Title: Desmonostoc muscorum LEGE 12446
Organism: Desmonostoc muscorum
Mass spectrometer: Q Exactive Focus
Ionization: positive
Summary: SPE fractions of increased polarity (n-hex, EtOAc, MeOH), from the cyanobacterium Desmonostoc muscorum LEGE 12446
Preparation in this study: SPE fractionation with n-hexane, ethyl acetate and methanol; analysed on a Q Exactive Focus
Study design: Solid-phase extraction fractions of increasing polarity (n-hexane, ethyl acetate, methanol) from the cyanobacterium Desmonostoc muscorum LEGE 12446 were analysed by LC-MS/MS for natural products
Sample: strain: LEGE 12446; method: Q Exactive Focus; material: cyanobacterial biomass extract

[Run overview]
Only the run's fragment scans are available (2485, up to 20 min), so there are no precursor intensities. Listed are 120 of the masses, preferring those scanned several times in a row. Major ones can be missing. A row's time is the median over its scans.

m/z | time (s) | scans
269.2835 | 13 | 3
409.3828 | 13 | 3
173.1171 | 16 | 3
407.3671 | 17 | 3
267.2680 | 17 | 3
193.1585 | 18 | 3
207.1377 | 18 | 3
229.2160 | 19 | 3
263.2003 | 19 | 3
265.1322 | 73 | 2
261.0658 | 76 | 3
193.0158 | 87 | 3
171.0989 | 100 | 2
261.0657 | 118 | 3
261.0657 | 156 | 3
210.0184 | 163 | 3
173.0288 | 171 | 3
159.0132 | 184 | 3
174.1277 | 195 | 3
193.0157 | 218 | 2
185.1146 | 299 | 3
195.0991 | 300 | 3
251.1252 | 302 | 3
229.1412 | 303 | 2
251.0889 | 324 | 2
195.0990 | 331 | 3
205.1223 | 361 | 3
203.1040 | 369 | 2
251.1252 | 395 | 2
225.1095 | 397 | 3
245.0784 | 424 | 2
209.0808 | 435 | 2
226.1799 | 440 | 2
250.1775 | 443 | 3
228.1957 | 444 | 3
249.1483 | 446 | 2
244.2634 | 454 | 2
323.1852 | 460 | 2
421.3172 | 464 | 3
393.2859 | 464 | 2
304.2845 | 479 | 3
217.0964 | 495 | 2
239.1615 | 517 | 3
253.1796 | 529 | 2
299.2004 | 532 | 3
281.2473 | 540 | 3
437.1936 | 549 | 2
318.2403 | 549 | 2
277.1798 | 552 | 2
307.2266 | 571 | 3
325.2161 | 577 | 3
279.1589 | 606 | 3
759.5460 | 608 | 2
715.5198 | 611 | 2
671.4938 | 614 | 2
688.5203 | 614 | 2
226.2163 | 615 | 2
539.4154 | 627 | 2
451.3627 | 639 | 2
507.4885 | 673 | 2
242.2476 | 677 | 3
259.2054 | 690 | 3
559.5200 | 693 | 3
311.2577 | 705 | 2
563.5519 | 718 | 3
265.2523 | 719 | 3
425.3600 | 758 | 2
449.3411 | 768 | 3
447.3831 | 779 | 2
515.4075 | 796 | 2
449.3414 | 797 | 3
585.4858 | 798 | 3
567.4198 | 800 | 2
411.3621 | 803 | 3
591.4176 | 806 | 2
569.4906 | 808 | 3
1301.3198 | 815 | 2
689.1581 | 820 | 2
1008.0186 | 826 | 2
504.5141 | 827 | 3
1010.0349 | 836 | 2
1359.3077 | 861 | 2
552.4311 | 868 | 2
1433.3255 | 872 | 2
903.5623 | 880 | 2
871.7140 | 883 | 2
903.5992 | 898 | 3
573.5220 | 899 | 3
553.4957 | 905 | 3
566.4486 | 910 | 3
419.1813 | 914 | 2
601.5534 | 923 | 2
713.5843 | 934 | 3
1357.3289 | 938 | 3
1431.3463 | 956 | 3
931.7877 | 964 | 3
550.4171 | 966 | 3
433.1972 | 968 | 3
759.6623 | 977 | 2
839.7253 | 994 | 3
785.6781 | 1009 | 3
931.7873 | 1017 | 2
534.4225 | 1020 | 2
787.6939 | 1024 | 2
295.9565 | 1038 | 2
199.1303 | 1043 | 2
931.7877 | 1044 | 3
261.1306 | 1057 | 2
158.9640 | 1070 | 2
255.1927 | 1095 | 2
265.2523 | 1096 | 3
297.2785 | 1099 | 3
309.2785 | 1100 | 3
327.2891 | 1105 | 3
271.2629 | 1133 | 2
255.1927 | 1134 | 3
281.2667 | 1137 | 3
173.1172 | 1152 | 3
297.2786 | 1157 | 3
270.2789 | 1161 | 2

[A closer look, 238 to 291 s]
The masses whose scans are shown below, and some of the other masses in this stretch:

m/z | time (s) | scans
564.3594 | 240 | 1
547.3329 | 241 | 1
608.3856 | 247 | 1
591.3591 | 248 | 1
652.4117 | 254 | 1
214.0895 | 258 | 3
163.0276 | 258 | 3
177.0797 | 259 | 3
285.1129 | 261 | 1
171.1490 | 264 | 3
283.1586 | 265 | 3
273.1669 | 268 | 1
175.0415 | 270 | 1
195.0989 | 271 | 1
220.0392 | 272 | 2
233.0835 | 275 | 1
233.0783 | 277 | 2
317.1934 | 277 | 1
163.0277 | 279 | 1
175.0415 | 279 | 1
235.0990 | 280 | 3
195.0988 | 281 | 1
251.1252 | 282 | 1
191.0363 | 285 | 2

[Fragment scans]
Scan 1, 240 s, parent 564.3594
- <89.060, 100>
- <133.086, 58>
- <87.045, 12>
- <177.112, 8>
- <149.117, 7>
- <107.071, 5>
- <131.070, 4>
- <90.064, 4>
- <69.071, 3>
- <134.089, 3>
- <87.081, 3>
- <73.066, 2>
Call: C24H50O13, seen as [M+NH4]+; assigned to dodecaethylene glycol, OCCOCCOCCOCCOCCOCCOCCOCCOCCOCCOCCOCCO. Class: Organooxygen compounds.
Annotated peaks: 87.045 = C4H7O2+ | 89.060 = C4H9O2+ from *CCOCCO | 107.071 = C4H11O3+ from *OCCOCCO | 131.070 = C6H11O3+ | 133.086 = C6H13O3+ from *CCOCCOCCO | 149.117 = C7H17O3+
Ranked candidates for C24H50O13 [M+NH4]+: dodecaethylene glycol, OCCOCCOCCOCCOCCOCCOCCOCCOCCOCCOCCOCCO (0.96) | none of these (0.04)

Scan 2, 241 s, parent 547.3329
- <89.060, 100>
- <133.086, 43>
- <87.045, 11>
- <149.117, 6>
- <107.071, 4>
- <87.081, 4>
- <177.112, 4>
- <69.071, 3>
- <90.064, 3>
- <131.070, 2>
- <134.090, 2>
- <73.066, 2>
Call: Comes out with scan 1, and the two masses fit one molecule, C24H50O13, as [M+NH4]+ there and [M+H]+ here. [M+H]+ of C24H50O13, probably dodecaethylene glycol, OCCOCCOCCOCCOCCOCCOCCOCCOCCOCCOCCOCCO. Class: Organooxygen compounds.
Annotated peaks: 87.045 = C4H7O2+ | 89.060 = C4H9O2+ from *CCOCCO | 107.071 = C4H11O3+ from *OCCOCCO | 133.086 = C6H13O3+ from *CCOCCOCCO | 149.117 = C7H17O3+
Ranked candidates for C24H50O13 [M+H]+: dodecaethylene glycol, OCCOCCOCCOCCOCCOCCOCCOCCOCCOCCOCCOCCO (0.84) | none of these (0.16)

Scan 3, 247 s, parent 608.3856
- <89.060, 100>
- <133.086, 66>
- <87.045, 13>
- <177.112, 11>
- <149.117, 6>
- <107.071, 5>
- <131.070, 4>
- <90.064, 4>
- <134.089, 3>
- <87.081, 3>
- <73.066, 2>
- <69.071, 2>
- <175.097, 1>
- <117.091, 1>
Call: C26H54O14, seen as [M+NH4]+; assigned to HO-PEG13-OH, OCCOCCOCCOCCOCCOCCOCCOCCOCCOCCOCCOCCOCCO. Class: Organooxygen compounds.
Annotated peaks: 87.045 = C4H7O2+ | 89.060 = C4H9O2+ from *CCOCCO | 107.071 = C4H11O3+ from *OCCOCCO | 131.070 = C6H11O3+ | 133.086 = C6H13O3+ from *CCOCCOCCO | 149.117 = C7H17O3+
Ranked candidates for C26H54O14 [M+NH4]+: HO-PEG13-OH, OCCOCCOCCOCCOCCOCCOCCOCCOCCOCCOCCOCCOCCO (0.97) | none of these (0.03)

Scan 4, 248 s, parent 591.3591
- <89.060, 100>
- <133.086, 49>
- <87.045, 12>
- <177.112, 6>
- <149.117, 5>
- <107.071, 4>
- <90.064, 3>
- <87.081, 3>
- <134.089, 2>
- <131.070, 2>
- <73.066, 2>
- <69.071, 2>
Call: Comes out with scan 3, and the two masses fit one molecule, C26H54O14, as [M+NH4]+ there and [M+H]+ here. C26H54O14, seen as [M+H]+; assigned to HO-PEG13-OH, OCCOCCOCCOCCOCCOCCOCCOCCOCCOCCOCCOCCOCCO. Class: Organooxygen compounds.
Annotated peaks: 87.045 = C4H7O2+ | 89.060 = C4H9O2+ from *CCOCCO | 107.071 = C4H11O3+ from *OCCOCCO | 133.086 = C6H13O3+ from *CCOCCOCCO | 149.117 = C7H17O3+
Ranked candidates for C26H54O14 [M+H]+: HO-PEG13-OH, OCCOCCOCCOCCOCCOCCOCCOCCOCCOCCOCCOCCOCCO (0.97) | none of these (0.03)

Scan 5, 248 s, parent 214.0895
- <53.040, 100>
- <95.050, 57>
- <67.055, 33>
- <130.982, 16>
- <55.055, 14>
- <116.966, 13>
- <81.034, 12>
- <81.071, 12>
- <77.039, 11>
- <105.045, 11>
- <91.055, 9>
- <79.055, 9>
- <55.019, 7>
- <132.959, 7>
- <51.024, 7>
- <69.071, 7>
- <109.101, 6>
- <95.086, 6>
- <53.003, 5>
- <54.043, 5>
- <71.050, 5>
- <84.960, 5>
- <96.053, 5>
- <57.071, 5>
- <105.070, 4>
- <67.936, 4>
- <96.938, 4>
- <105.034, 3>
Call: Ion formula C10H16NO2S+; adduct and structure open.
Annotated peaks: 51.024 = C4H3+ | 53.003 = C3HO+ | 53.040 = C4H5+ | 55.019 = C3H3O+ | 55.055 = C4H7+ | 57.071 = C4H9+ | 67.055 = C5H7+ | 69.071 = C5H9+ | 71.050 = C4H7O+ | 77.039 = C6H5+ | 79.055 = C6H7+ | 81.034 = C5H5O+ | 81.071 = C6H9+ | 91.055 = C7H7+ | 95.050 = C6H7O+ | 95.086 = C7H11+ | 109.101 = C8H13+

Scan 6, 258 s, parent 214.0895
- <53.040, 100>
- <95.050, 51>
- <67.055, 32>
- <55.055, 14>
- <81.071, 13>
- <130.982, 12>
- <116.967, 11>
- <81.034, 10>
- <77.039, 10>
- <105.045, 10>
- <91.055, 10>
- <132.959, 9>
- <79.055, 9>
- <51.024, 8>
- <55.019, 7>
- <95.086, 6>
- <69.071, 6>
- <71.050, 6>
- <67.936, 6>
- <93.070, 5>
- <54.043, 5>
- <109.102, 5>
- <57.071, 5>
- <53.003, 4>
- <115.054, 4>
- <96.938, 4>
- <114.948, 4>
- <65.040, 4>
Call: Ion formula C10H16NO2S+; adduct and structure open.
Annotated peaks: 51.024 = C4H3+ | 53.003 = C3HO+ | 53.040 = C4H5+ | 55.019 = C3H3O+ | 55.055 = C4H7+ | 57.071 = C4H9+ | 67.055 = C5H7+ | 69.071 = C5H9+ | 71.050 = C4H7O+ | 77.039 = C6H5+ | 79.055 = C6H7+ | 81.034 = C5H5O+ | 81.071 = C6H9+ | 91.055 = C7H7+ | 93.070 = C7H9+ | 95.050 = C6H7O+ | 95.086 = C7H11+ | 109.102 = C8H13+

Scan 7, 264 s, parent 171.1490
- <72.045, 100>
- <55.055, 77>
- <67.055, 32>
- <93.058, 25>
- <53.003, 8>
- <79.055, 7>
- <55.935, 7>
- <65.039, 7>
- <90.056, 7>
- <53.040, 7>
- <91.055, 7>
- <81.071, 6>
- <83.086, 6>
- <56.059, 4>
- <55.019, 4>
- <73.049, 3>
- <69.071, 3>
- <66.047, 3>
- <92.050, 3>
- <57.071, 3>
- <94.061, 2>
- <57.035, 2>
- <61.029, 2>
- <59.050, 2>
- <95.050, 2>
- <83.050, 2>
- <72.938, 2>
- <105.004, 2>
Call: C9H19N2O+; most likely C9H18N2O as [M+H]+. No structure assigned.
Annotated peaks: 53.003 = C3HO+ | 53.040 = C4H5+ | 55.055 = C4H7+ | 65.039 = C5H5+ | 67.055 = C5H7+ | 72.045 = C3H6NO+ (loss of C6H13N) | 79.055 = C6H7+ | 81.071 = C6H9+ (loss of C3H10N2O) | 83.086 = C6H11+ (loss of C3H8N2O) | 91.055 = C7H7+ | 93.058 = C6H7N+•
Ranked candidates for C9H18N2O [M+H]+: 3-Cyclohexyl-1,1-dimethylurea, CN(C)C(=O)NC1CCCCC1 (0.32) | none of these (0.68)

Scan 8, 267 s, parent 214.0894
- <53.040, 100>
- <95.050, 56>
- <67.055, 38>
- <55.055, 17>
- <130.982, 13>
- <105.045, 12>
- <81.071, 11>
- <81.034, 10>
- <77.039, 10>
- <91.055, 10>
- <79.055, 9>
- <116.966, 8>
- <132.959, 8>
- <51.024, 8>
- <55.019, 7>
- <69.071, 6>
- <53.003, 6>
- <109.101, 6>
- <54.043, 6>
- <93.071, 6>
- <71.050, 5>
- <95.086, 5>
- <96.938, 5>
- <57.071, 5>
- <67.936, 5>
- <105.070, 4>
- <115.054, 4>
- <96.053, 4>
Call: Ion formula C10H16NO2S+; adduct and structure open.
Annotated peaks: 51.024 = C4H3+ | 53.003 = C3HO+ | 53.040 = C4H5+ | 55.019 = C3H3O+ | 55.055 = C4H7+ | 57.071 = C4H9+ | 67.055 = C5H7+ | 69.071 = C5H9+ | 71.050 = C4H7O+ | 77.039 = C6H5+ | 79.055 = C6H7+ | 81.034 = C5H5O+ | 81.071 = C6H9+ | 91.055 = C7H7+ | 93.071 = C7H9+ | 95.050 = C6H7O+ | 95.086 = C7H11+ | 105.070 = C8H9+ | 109.101 = C8H13+

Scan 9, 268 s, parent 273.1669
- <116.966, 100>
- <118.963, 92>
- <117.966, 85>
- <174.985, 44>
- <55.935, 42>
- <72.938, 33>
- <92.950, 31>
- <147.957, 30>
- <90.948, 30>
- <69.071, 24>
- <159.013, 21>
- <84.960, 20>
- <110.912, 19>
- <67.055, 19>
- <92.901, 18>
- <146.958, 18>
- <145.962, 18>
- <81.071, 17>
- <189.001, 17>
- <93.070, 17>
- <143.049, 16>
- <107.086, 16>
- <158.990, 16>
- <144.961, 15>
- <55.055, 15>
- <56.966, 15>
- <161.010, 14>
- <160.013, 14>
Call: Low-mass fragments fit 107.086 C8H11+, 93.070 C7H9+, 81.071 C6H9+, 69.071 C5H9+, 67.055 C5H7+.

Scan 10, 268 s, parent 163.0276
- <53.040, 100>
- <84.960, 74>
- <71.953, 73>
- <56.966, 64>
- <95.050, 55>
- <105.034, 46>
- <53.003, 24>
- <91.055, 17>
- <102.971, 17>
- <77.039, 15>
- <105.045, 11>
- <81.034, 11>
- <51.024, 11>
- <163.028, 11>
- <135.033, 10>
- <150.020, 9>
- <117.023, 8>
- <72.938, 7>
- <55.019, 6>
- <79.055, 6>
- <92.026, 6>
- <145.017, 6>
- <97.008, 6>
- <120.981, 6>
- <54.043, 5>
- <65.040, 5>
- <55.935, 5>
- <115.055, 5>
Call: Reads as calcium adduct ion (CaC5H10NONa+).

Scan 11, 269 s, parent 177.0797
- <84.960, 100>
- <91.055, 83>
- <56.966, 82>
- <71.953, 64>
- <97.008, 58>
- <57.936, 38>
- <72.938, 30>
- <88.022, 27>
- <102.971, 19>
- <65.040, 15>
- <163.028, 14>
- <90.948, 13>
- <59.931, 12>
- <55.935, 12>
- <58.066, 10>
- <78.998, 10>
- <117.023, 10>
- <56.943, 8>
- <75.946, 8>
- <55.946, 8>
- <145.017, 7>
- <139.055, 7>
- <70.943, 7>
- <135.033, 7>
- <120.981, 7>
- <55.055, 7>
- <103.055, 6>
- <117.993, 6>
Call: Low-mass fragments fit 103.055 C8H7+.

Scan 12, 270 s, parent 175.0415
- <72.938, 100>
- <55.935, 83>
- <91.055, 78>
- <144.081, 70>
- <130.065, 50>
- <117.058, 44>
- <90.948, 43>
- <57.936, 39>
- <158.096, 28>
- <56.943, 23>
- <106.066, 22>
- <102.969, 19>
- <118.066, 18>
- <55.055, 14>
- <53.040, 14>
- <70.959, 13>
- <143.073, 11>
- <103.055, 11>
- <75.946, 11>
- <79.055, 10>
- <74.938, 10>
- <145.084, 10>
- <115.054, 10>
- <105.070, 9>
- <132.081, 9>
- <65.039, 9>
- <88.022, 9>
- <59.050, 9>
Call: Low-mass fragments fit 103.055 C8H7+, 79.055 C6H7+, 65.039 C5H5+.

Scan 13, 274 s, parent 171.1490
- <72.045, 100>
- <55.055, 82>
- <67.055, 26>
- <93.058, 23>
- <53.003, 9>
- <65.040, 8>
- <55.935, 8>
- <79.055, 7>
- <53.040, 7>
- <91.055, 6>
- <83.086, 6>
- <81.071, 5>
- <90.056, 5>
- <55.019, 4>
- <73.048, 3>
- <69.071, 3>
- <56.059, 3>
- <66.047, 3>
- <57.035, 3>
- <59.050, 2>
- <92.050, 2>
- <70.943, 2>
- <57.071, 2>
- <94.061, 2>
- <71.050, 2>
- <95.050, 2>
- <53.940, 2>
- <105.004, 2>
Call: C9H19N2O+; most likely C9H18N2O as [M+H]+. No structure assigned.
Annotated peaks: 53.003 = C3HO+ | 53.040 = C4H5+ | 55.055 = C4H7+ | 65.040 = C5H5+ | 67.055 = C5H7+ | 72.045 = C3H6NO+ (loss of C6H13N) | 79.055 = C6H7+ | 81.071 = C6H9+ (loss of C3H10N2O) | 83.086 = C6H11+ (loss of C3H8N2O) | 91.055 = C7H7+ | 93.058 = C6H7N+•
Ranked candidates for C9H18N2O [M+H]+: 3-Cyclohexyl-1,1-dimethylurea, CN(C)C(=O)NC1CCCCC1 (0.20) | 2-[1-(aminomethyl)cyclobutyl]-N-ethylacetamide, CCNC(=O)CC1(CN)CCC1 (0.05) | none of these (0.75)

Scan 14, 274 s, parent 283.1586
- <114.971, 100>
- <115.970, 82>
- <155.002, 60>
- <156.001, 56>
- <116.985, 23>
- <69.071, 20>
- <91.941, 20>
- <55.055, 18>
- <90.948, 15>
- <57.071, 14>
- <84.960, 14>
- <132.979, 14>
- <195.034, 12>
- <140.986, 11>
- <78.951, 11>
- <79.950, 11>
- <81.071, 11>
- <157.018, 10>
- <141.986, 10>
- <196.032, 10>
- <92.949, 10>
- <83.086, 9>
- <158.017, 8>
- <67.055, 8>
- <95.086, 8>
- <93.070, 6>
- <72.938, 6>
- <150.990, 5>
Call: Low-mass fragments fit 95.086 C7H11+, 93.070 C7H9+, 83.086 C6H11+, 81.071 C6H9+, 69.071 C5H9+.

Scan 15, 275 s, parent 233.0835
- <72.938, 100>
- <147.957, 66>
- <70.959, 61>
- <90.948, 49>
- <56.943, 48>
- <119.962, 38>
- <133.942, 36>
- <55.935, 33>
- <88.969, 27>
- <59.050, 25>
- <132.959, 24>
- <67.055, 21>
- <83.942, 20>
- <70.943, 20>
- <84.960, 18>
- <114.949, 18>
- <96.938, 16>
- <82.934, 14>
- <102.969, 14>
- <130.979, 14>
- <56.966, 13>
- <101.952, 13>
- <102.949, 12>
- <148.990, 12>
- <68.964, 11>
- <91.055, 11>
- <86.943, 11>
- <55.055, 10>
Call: Reads as iron adduct ion (FeC9H21O3+).

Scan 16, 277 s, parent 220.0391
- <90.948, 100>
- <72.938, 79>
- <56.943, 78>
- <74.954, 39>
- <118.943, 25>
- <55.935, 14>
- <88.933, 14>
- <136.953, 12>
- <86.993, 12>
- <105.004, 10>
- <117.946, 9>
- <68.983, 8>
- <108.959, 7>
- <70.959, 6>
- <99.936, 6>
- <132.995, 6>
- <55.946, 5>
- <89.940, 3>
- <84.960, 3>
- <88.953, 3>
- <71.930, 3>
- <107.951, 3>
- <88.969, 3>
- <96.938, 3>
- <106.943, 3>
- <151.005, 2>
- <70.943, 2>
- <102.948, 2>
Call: Reads as inorganic or metal-containing ion.

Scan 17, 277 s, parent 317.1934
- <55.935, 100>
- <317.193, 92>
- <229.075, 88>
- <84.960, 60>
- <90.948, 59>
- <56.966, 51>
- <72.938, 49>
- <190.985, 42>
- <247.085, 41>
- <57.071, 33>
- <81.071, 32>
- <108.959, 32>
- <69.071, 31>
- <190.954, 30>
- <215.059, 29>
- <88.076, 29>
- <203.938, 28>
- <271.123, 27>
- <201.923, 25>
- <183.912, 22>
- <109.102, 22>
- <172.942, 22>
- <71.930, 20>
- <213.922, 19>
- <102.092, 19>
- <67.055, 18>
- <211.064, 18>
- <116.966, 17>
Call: Low-mass fragments fit 109.102 C8H13+, 102.092 C5H12NO+, 88.076 C4H10NO+, 81.071 C6H9+, 69.071 C5H9+, 67.055 C5H7+.

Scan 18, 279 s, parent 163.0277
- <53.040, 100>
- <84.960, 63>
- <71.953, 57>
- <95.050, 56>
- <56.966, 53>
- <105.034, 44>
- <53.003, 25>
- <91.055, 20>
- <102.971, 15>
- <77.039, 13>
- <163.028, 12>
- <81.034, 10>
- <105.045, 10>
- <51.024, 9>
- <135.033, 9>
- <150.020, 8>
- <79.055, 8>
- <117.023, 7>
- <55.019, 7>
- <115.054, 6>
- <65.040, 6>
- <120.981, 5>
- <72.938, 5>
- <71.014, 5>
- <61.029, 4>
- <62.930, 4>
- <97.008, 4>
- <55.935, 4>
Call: Reads as calcium adduct ion (CaC5H10NONa+).

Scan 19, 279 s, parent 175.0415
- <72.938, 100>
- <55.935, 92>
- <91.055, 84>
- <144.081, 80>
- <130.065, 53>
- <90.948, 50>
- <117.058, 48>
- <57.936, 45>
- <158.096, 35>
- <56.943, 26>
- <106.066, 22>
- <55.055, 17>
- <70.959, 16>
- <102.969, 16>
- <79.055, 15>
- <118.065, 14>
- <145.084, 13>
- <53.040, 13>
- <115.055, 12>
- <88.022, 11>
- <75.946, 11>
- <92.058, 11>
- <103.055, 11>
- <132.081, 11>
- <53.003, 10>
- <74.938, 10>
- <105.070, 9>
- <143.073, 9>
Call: Low-mass fragments fit 103.055 C8H7+, 79.055 C6H7+.

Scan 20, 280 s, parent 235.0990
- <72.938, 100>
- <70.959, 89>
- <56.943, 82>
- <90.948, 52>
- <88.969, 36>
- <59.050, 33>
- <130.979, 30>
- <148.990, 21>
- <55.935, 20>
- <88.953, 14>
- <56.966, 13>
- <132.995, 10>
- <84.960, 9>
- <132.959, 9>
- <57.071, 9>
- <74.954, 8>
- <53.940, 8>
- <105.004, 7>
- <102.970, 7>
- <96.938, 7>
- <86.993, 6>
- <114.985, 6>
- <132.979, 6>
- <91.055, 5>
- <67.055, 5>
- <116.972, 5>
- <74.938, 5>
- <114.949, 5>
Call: Reads as iron adduct ion (FeC9H23O3+).

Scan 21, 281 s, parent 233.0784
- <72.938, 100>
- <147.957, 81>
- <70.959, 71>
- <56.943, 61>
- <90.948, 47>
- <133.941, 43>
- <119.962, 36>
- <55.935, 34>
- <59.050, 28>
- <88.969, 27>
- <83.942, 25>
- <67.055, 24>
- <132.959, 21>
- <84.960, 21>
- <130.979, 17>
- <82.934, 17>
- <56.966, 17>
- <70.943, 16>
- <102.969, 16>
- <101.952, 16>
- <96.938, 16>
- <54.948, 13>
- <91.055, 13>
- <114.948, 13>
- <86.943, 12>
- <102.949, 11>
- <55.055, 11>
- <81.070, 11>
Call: C11H14NaO4+; most likely C11H14O4 as [M+Na]+. No structure assigned. Much of the strong signal is not assigned to this ion.

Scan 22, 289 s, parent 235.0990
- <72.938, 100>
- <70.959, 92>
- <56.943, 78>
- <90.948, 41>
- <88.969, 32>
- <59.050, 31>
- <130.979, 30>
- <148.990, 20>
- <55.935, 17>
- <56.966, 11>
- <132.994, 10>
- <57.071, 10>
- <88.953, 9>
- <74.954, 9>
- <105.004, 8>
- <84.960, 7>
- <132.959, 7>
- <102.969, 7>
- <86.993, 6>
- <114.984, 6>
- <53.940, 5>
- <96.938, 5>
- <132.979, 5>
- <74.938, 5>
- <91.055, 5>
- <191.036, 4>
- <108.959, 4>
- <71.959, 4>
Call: Reads as iron adduct ion (FeC9H23O3+).

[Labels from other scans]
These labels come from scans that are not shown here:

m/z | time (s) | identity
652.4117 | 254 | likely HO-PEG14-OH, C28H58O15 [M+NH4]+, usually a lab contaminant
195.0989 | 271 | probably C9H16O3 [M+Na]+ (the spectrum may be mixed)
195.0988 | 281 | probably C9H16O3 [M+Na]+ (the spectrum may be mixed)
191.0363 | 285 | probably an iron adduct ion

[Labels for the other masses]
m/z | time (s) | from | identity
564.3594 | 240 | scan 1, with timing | probably [M+NH4]+ of the molecule that gives 547.3329 (likely dodecaethylene glycol), usually a lab contaminant
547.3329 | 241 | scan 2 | likely dodecaethylene glycol, C24H50O13 [M+H]+, usually a lab contaminant
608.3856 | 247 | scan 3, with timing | probably [M+NH4]+ of the molecule that gives 591.3591 (HO-PEG13-OH), usually a lab contaminant
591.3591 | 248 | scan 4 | HO-PEG13-OH, C26H54O14 [M+H]+, usually a lab contaminant
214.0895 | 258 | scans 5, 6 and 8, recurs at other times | C10H16NO2S+ (perhaps background, or a peak's tail)
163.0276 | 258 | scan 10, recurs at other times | probably a calcium adduct ion (perhaps background, or a peak's tail)
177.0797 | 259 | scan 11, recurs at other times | no label (perhaps background, or a peak's tail)
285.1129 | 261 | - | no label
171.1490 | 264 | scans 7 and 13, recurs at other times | probably C9H18N2O [M+H]+ (perhaps background, or a peak's tail)
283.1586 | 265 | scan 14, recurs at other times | no label (perhaps background, or a peak's tail)
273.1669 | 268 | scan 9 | no label
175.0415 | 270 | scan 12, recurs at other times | no label (perhaps background, or a peak's tail)
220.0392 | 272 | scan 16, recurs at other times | probably an inorganic or metal-containing ion (perhaps background, or a peak's tail)
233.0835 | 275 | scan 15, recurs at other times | probably an iron adduct ion (perhaps background, or a peak's tail)
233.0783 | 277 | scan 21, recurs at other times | probably C11H14O4 [M+Na]+ (the spectrum may be mixed) (perhaps background, or a peak's tail)
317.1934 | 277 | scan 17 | no label
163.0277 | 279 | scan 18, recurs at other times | probably a calcium adduct ion (perhaps background, or a peak's tail)
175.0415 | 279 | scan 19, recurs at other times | no label (perhaps background, or a peak's tail)
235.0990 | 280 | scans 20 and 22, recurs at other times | probably an iron adduct ion (perhaps background, or a peak's tail)
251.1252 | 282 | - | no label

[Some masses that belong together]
- At 241 s, 2 masses probably come from one molecule, likely dodecaethylene glycol (C24H50O13), usually a lab contaminant: 547.3329 [M+H]+ and 564.3594 [M+NH4]+.
- At 248 s, 2 masses probably come from one molecule, HO-PEG13-OH (C26H54O14), usually a lab contaminant: 591.3591 [M+H]+ and 608.3856 [M+NH4]+.